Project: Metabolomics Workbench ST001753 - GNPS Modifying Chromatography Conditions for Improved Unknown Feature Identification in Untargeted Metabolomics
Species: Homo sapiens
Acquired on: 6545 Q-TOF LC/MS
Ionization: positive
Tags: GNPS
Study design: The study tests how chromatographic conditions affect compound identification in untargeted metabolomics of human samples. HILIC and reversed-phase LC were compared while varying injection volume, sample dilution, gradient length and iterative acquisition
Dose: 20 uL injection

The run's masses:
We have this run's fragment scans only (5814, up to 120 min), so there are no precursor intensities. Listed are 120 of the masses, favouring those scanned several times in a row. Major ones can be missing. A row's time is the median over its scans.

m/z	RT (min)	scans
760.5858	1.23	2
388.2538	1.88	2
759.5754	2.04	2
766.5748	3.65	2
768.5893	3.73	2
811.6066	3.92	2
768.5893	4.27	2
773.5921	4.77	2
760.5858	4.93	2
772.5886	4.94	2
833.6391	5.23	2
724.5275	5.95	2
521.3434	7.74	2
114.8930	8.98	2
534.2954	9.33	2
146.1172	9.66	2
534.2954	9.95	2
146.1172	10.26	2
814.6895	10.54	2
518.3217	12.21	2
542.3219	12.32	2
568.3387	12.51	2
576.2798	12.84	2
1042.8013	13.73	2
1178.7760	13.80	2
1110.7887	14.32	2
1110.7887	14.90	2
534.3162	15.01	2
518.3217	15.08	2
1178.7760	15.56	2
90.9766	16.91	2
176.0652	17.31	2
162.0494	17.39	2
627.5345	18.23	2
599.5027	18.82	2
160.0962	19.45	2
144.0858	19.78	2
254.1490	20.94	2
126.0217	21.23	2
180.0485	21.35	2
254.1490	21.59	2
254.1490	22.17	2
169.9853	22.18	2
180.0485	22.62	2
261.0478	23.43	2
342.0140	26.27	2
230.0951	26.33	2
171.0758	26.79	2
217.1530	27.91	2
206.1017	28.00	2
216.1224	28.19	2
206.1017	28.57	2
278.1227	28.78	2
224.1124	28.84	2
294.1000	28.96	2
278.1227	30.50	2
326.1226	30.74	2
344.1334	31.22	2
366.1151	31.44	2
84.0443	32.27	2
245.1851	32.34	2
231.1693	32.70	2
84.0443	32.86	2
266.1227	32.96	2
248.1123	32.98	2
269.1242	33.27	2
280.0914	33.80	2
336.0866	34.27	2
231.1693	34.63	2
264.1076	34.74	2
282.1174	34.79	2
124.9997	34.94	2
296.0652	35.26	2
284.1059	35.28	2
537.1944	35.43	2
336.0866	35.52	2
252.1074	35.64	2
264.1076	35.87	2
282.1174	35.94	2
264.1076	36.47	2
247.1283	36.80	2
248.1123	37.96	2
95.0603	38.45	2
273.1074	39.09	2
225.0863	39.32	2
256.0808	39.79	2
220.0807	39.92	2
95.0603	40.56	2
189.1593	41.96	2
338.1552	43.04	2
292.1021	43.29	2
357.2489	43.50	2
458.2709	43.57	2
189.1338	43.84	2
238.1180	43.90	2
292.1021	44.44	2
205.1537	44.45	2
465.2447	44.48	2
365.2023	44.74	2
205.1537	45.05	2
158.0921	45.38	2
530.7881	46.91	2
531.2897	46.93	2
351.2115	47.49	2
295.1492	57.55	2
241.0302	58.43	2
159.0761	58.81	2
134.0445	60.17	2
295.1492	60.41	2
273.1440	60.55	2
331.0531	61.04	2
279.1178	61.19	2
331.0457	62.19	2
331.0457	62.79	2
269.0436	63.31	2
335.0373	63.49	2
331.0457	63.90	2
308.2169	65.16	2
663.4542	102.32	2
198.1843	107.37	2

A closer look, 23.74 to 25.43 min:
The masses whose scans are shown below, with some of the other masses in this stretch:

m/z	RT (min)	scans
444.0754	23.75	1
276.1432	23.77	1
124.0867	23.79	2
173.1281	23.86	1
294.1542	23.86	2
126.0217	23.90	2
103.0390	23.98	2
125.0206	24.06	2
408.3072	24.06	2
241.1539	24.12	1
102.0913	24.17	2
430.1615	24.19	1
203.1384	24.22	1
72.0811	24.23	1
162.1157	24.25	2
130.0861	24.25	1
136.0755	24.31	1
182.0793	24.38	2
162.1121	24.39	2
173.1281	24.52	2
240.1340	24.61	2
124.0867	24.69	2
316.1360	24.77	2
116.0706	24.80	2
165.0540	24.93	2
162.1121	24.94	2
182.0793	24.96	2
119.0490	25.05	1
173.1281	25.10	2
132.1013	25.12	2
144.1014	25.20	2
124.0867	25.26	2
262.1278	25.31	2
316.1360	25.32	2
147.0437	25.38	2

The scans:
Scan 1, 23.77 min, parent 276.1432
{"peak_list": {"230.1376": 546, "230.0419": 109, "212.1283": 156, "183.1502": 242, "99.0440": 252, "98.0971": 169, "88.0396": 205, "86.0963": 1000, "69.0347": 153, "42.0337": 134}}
Composition C12H22NO6+; not identified further. Estimated probability 0.97.

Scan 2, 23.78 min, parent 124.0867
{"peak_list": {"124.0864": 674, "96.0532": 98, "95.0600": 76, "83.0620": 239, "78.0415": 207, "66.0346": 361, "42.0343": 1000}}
Ion C6H10N3+, likely [M+H]+ of C6H9N3; structure open. Estimated probability 0.95.
Structure candidates for C6H9N3 [M+H]+, most likely first: 2,4,6-trimethyl-1,3,5-triazine, Cc1nc(C)nc(C)n1 11% | Cyanomethine, Cc1cc(N)nc(C)n1 9% | 2,5-dimethylpyrimidin-4-amine, Cc1ncc(C)c(N)n1 3% | other 77%

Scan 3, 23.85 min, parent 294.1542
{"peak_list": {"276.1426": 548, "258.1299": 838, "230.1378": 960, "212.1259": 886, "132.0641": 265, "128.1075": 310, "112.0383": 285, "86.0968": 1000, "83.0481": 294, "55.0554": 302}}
Ion C12H24NO7+, likely [M+H]+ of C12H23NO7; structure open. Estimated probability 0.99.

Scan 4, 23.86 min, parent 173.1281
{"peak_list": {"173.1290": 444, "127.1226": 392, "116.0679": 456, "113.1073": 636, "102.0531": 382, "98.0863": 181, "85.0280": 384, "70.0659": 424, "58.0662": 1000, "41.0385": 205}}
Composition C8H17N2O2+; not identified further. A better scan would help confirm this. Estimated probability 0.97.

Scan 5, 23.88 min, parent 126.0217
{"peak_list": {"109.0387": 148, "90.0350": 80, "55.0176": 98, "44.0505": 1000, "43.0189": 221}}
Taurine, NCCS(=O)(=O)O; C2H7NO3S, [M+H]+. No standard was run. Estimated probability 0.90. Class: Organic sulfonic acids and derivatives. A better scan would help confirm this.
Structure candidates for C2H7NO3S [M+H]+, most likely first: Taurine, NCCS(=O)(=O)O 90% | other 10%

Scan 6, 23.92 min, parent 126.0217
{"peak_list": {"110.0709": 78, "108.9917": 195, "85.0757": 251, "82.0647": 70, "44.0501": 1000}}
Taurine, NCCS(=O)(=O)O; C2H7NO3S, [M+H]+. No standard was run. Estimated probability 0.97. Class: Organic sulfonic acids and derivatives.
Structure candidates for C2H7NO3S [M+H]+, most likely first: Taurine, NCCS(=O)(=O)O 97% | other 3%

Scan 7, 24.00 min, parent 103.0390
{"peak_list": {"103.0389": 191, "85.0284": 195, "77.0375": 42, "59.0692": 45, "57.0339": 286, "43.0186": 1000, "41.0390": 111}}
Composition C4H7O3+; not identified further. Estimated probability 1.00.

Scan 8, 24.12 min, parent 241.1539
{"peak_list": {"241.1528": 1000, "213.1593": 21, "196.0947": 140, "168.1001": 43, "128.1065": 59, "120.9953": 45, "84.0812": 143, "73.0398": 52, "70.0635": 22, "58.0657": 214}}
Composition C12H21N2O3+; not identified further. Estimated probability 1.00. Class: Carboxylic acids and derivatives.

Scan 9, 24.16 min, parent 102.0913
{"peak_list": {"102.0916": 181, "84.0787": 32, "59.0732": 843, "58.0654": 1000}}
Composition C5H12NO+; not identified further. May be an in-source fragment. Estimated probability 0.97.

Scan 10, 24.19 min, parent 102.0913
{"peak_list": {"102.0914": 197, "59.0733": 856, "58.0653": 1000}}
Composition C5H12NO+; not identified further. Estimated probability 0.97. Class: Organonitrogen compounds.

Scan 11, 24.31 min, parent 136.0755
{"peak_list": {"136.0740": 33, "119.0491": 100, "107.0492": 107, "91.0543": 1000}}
Peaks explained: 119.0491 C8H7O+, 107.0492 C7H7O+, 91.0543 C7H7+. Composition C8H10NO+; not identified further. Estimated probability 1.00. Class: Phenols. May be an in-source fragment.

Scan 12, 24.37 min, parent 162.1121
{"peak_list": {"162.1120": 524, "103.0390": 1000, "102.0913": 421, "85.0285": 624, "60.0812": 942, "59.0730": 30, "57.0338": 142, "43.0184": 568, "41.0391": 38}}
Peaks explained: 103.0390 C4H7O3+, 85.0285 C4H5O2+, 60.0812 C3H10N+, 43.0184 C2H3O+. Composition C7H16NO3+; not identified further. Estimated probability 1.00.

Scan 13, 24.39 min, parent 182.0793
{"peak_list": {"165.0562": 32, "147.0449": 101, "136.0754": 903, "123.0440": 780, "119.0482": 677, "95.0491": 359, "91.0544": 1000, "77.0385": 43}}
Tyrosine, NC(Cc1ccc(O)cc1)C(=O)O; C9H11NO3, [M+H]+. No standard was run. Estimated probability 0.90. Class: Carboxylic acids and derivatives.
Structure candidates for C9H11NO3 [M+H]+, most likely first: Tyrosine, NC(Cc1ccc(O)cc1)C(=O)O 90% | other 10%

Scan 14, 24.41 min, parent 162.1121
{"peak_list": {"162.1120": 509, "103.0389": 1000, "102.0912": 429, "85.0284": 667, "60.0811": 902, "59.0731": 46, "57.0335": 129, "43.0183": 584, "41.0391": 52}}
Composition C7H16NO3+; not identified further. Estimated probability 1.00. Class: Organonitrogen compounds.

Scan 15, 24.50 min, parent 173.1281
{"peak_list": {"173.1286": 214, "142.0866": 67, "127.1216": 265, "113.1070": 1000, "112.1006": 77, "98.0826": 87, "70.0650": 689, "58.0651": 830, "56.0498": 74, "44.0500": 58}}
Ion C8H17N2O2+, likely [M+H]+ of C8H16N2O2; structure open. Estimated probability 0.99.
Structure candidates for C8H16N2O2 [M+H]+, most likely first: 2-(1,4-dimethylpiperazin-2-yl)acetic acid, CN1CCN(C)C(CC(=O)O)C1 41% | other 59%

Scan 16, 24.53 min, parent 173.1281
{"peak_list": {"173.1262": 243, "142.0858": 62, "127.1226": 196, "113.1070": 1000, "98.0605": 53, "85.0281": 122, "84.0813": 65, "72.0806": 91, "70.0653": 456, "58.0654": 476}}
Fragments: 127.1226 C7H15N2+, 113.1070 C6H13N2+, 70.0653 C4H8N+, 58.0654 C3H8N+. Ion C8H17N2O2+, likely [M+H]+ of C8H16N2O2; structure open. Estimated probability 0.99.
Structure candidates for C8H16N2O2 [M+H]+, most likely first: 2-(1,4-dimethylpiperazin-2-yl)acetic acid, CN1CCN(C)C(CC(=O)O)C1 41% | other 59%

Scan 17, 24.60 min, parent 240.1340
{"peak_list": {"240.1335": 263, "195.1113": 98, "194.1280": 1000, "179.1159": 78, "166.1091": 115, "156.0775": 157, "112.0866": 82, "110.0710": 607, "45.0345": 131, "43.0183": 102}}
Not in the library, but it fragments like a known compound (CCCCCCCCC(=O)NC(Cc1c[nH]cn1)C(=O)O) offset by -56.0626 = -C4H8. (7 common, 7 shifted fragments) That gives C11H17N3O3 ([M+H]+). The formula is firmer than the structure.

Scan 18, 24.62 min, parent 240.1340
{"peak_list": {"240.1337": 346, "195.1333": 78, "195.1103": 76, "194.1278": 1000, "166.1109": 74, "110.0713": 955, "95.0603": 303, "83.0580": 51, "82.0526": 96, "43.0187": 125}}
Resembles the [M+H]+ spectrum of a known compound (CCCC(C)NC(Cc1cnc[nH]1)C(=O)O, m/z 226.1550); the precursor differs by +O -H2. (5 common, 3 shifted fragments) Likely C11H17N3O3, observed as [M+H]+. Most simply CH2 oxidized to a carbonyl, position undetermined. Treat the relationship as a lead only.

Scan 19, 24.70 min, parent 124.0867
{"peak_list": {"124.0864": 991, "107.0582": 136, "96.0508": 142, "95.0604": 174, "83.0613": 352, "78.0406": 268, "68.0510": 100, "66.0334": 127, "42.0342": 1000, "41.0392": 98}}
Composition C6H10N3+; not identified further. Estimated probability 1.00.

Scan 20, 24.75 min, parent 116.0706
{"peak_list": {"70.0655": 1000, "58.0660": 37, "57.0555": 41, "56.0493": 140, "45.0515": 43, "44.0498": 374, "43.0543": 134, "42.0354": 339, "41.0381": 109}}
Composition C5H10NO2+; not identified further. Estimated probability 1.00.

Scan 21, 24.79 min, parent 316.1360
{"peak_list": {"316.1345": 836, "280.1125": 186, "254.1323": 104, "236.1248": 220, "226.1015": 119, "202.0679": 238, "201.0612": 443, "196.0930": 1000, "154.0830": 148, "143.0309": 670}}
Ion C12H23NNaO7+, likely [M+Na]+ of C12H23NO7; structure open. Estimated probability 0.97. Class: Carboxylic acids and derivatives.
Structure candidates for C12H23NO7 [M+Na]+, most likely first: CC(C)CC(NC(C=O)C(O)C(O)C(O)CO)C(=O)O 9% | CCC(C)C(NC(C=O)C(O)C(O)C(O)CO)C(=O)O (in silico) 8% | other 83%

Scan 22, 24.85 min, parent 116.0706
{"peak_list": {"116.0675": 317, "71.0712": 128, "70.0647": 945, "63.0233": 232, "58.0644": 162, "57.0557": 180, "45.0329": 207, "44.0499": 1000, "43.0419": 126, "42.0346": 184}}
Peaks explained: 70.0647 C4H8N+, 63.0233 C5H3+, 58.0644 C3H8N+, 45.0329 C2H5O+, 44.0499 C2H6N+, 42.0346 C2H4N+. Composition C5H10NO2+; not identified further. Estimated probability 1.00.

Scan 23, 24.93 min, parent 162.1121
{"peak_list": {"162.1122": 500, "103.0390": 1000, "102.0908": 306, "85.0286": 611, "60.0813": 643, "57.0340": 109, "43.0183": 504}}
Composition C7H16NO3+; not identified further. Estimated probability 1.00. Class: Organonitrogen compounds.

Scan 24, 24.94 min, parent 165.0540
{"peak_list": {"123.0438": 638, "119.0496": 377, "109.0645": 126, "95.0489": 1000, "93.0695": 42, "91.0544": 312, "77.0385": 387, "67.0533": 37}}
Assigned product ions: 123.0438 C7H7O2+, 95.0489 C6H7O+, 77.0385 C6H5+. Level 3: related to the [M+H-H2O]+ ion of Tropic acid, O=C(O)C(CO)c1ccccc1, with +O (+15.9949 Da). 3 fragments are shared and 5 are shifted. That gives C9H9O3+. Probably an extra oxygen (hydroxylated or oxidized form); the site is not known. Treat the relationship as a lead only.

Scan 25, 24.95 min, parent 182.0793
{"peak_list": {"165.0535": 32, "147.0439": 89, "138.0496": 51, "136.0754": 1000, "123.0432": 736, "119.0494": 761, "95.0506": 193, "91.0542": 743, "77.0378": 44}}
Tyrosine, NC(Cc1ccc(O)cc1)C(=O)O; C9H11NO3, [M+H]+. No standard was run. Estimated probability 0.90.
Structure candidates for C9H11NO3 [M+H]+, most likely first: Tyrosine, NC(Cc1ccc(O)cc1)C(=O)O 90% | other 10%

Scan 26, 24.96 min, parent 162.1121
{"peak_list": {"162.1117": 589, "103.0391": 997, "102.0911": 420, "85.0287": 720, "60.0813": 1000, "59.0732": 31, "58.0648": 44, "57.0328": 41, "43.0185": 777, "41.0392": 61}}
Assigned ions: 103.0391 C4H7O3+, 60.0813 C3H10N+, 43.0185 C2H3O+. Composition C7H16NO3+; not identified further. Estimated probability 1.00. Class: Organonitrogen compounds.

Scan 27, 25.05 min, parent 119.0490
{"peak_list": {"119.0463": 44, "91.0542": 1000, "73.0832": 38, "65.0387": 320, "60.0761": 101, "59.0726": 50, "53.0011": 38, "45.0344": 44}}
Composition C8H7O+; not identified further. Estimated probability 0.99.

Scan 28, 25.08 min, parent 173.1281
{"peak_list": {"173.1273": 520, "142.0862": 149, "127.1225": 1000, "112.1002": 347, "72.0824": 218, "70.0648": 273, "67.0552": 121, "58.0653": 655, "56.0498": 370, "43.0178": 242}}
Fragments: 127.1225 C7H15N2+, 70.0648 C4H8N+, 58.0653 C3H8N+, 56.0498 C3H6N+. Ion C8H17N2O2+, likely [M+H]+ of C8H16N2O2; structure open. Estimated probability 0.97. Class: Carboxylic acids and derivatives.
Structure candidates for C8H16N2O2 [M+H]+, most likely first: 2-(3,4-dimethylpiperazin-1-yl)acetic acid, CC1CN(CC(=O)O)CCN1C 10% | other 90%

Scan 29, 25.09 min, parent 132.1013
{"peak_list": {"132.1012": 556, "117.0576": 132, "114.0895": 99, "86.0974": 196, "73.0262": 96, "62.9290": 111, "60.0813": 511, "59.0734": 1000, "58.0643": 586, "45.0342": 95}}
Fragments: 60.0813 C3H10N+, 58.0643 C3H8N+. Composition C6H14NO2+; not identified further. Estimated probability 1.00. Class: Organonitrogen compounds.
Structure candidates for C6H13NO2 [M+H]+, most likely first: Beta-alanine betaine, C[N+](C)(C)CCC(=O)[O-] 43% | other 57%

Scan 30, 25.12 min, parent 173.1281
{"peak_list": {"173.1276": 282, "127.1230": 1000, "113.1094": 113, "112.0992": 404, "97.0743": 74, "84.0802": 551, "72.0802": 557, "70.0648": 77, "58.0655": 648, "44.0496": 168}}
Ion C8H17N2O2+, likely [M+H]+ of C8H16N2O2; structure open. Estimated probability 0.97. Class: Carboxylic acids and derivatives.
Structure candidates for C8H16N2O2 [M+H]+, most likely first: 2-(3,4-dimethylpiperazin-1-yl)acetic acid, CC1CN(CC(=O)O)CCN1C 10% | other 90%

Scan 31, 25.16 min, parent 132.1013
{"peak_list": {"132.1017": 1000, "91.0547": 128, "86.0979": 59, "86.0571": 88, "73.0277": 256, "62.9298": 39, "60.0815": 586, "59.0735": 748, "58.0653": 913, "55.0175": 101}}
Peaks explained: 73.0277 C3H5O2+, 60.0815 C3H10N+, 58.0653 C3H8N+. Composition C6H14NO2+; not identified further. Estimated probability 1.00. Class: Organonitrogen compounds.
Structure candidates for C6H13NO2 [M+H]+, most likely first: Beta-alanine betaine, C[N+](C)(C)CCC(=O)[O-] 44% | other 56%

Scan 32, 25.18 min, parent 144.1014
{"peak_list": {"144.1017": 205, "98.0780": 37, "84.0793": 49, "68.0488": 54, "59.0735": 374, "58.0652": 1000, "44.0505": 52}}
Composition C7H14NO2+; not identified further. Estimated probability 1.00.
Structure candidates for C7H14NO2 [M]+, most likely first: trimethyl-(2-oxooxolan-3-yl)azanium, C[N+](C)(C)C1CCOC1=O 15% | 4-(trimethylammonio)but-2-enoate, C[N+](C)(C)CC=CC(=O)O 7% | other 78%

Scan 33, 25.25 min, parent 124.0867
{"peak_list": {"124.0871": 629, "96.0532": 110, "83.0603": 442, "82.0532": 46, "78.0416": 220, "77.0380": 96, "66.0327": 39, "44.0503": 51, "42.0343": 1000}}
Composition C6H10N3+; not identified further. Estimated probability 1.00.

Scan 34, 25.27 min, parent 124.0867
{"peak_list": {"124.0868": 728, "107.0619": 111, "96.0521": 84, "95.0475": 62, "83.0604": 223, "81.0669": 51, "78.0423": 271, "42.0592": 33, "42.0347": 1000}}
Fragments: 83.0604 C4H7N2+, 42.0347 C2H4N+. Ion C6H10N3+, likely [M+H]+ of C6H9N3; structure open. Estimated probability 0.96.
Structure candidates for C6H9N3 [M+H]+, most likely first: 2,4,6-trimethyl-1,3,5-triazine, Cc1nc(C)nc(C)n1 11% | Cyanomethine, Cc1cc(N)nc(C)n1 9% | 2,5-dimethylpyrimidin-4-amine, Cc1ncc(C)c(N)n1 3% | other 77%

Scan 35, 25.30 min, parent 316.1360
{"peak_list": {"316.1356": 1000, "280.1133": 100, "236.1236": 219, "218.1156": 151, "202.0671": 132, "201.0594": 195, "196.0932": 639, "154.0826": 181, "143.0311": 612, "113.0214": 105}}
Ion C12H23NNaO7+, likely [M+Na]+ of C12H23NO7; structure open. Estimated probability 0.98.
Structure candidates for C12H23NO7 [M+Na]+, most likely first: CC(C)CC(NC(C=O)C(O)C(O)C(O)CO)C(=O)O 9% | CCC(C)C(NC(C=O)C(O)C(O)C(O)CO)C(=O)O (in silico) 8% | other 83%

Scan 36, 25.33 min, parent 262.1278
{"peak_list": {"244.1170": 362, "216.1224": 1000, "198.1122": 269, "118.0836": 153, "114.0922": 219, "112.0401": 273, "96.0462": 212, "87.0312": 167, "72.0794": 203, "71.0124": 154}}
Ion C11H20NO6+, likely [M+H]+ of C11H19NO6; structure open. Estimated probability 0.84. Class: Carboxylic acids and derivatives.
Structure candidates for C11H21NO7 [M+H-H2O]+, most likely first: CC(C)C(NC(C=O)C(O)C(O)C(O)CO)C(=O)O 16% | CC(C)C(NCC(=O)C(O)C(O)C(O)CO)C(=O)O 6% | N-(1-Deoxy-1-fructosyl)valine, CC(C)C(NCC1(O)OC(CO)C(O)C1O)C(=O)O 5% | N-(1-deoxy-fructopyranos-1-yl)-valine betaine, CC(C)C(NCC1(O)OCC(O)C(O)C1O)C(=O)O 5% | other 68%

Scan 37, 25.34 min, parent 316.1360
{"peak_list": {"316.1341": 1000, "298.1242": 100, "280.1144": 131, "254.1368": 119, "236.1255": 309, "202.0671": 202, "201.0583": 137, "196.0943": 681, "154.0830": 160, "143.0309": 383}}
Ion C12H23NNaO7+, likely [M+Na]+ of C12H23NO7; structure open. Estimated probability 0.98. Class: Carboxylic acids and derivatives.
Structure candidates for C12H23NO7 [M+Na]+, most likely first: CC(C)CC(NC(C=O)C(O)C(O)C(O)CO)C(=O)O 9% | CCC(C)C(NC(C=O)C(O)C(O)C(O)CO)C(=O)O (in silico) 8% | other 83%

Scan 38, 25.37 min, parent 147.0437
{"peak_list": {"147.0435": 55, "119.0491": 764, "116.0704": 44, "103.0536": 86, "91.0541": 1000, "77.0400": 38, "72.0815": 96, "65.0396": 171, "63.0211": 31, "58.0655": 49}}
Composition C9H7O2+; not identified further. Estimated probability 1.00.

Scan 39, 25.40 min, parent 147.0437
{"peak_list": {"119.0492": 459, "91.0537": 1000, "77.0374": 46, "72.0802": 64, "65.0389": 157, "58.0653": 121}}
Composition C9H7O2+; not identified further. Estimated probability 1.00.

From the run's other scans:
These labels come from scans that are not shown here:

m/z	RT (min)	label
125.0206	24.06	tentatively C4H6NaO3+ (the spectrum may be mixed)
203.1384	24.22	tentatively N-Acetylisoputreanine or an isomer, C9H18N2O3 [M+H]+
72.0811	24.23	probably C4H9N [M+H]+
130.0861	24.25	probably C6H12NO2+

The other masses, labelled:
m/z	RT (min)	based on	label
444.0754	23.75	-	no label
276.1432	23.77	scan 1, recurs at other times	C12H22NO6+ (perhaps background, or a peak's tail)
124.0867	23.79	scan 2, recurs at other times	probably C6H9N3 [M+H]+ (perhaps background, or a peak's tail)
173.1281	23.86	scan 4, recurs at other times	probably C8H17N2O2+ (perhaps background, or a peak's tail)
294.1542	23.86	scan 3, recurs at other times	probably C12H23NO7 [M+H]+ (perhaps background, or a peak's tail)
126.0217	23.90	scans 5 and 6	likely Taurine, C2H7NO3S [M+H]+
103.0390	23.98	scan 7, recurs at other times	C4H7O3+ (perhaps background, or a peak's tail)
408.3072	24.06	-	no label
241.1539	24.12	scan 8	C12H21N2O3+
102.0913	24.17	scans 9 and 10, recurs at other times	C5H12NO+ (perhaps background, or a peak's tail)
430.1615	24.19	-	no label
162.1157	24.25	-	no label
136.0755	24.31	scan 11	C8H10NO+
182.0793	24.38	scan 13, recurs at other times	Tyrosine, C9H11NO3 [M+H]+ (perhaps background, or a peak's tail)
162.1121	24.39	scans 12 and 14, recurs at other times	C7H16NO3+ (perhaps background, or a peak's tail)
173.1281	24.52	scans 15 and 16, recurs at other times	probably C8H16N2O2 [M+H]+ (perhaps background, or a peak's tail)
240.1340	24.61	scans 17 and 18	probably C11H17N3O3 [M+H]+
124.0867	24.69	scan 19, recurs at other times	C6H10N3+ (perhaps background, or a peak's tail)
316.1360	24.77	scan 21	probably C12H23NO7 [M+Na]+
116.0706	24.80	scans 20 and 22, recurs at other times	C5H10NO2+ (perhaps background, or a peak's tail)
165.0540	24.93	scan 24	C9H9O3+
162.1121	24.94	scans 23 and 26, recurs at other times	C7H16NO3+ (perhaps background, or a peak's tail)
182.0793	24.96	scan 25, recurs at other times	Tyrosine, C9H11NO3 [M+H]+ (perhaps background, or a peak's tail)
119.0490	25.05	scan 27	C8H7O+
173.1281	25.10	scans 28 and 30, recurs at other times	probably C8H16N2O2 [M+H]+ (perhaps background, or a peak's tail)
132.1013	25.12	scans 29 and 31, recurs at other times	C6H14NO2+ (perhaps background, or a peak's tail)
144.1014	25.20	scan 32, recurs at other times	C7H14NO2+ (perhaps background, or a peak's tail)
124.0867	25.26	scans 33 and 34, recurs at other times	probably C6H9N3 [M+H]+ (perhaps background, or a peak's tail)
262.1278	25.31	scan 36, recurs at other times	probably C11H19NO6 [M+H]+ (perhaps background, or a peak's tail)
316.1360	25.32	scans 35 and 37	probably C12H23NO7 [M+Na]+
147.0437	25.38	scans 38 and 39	C9H7O2+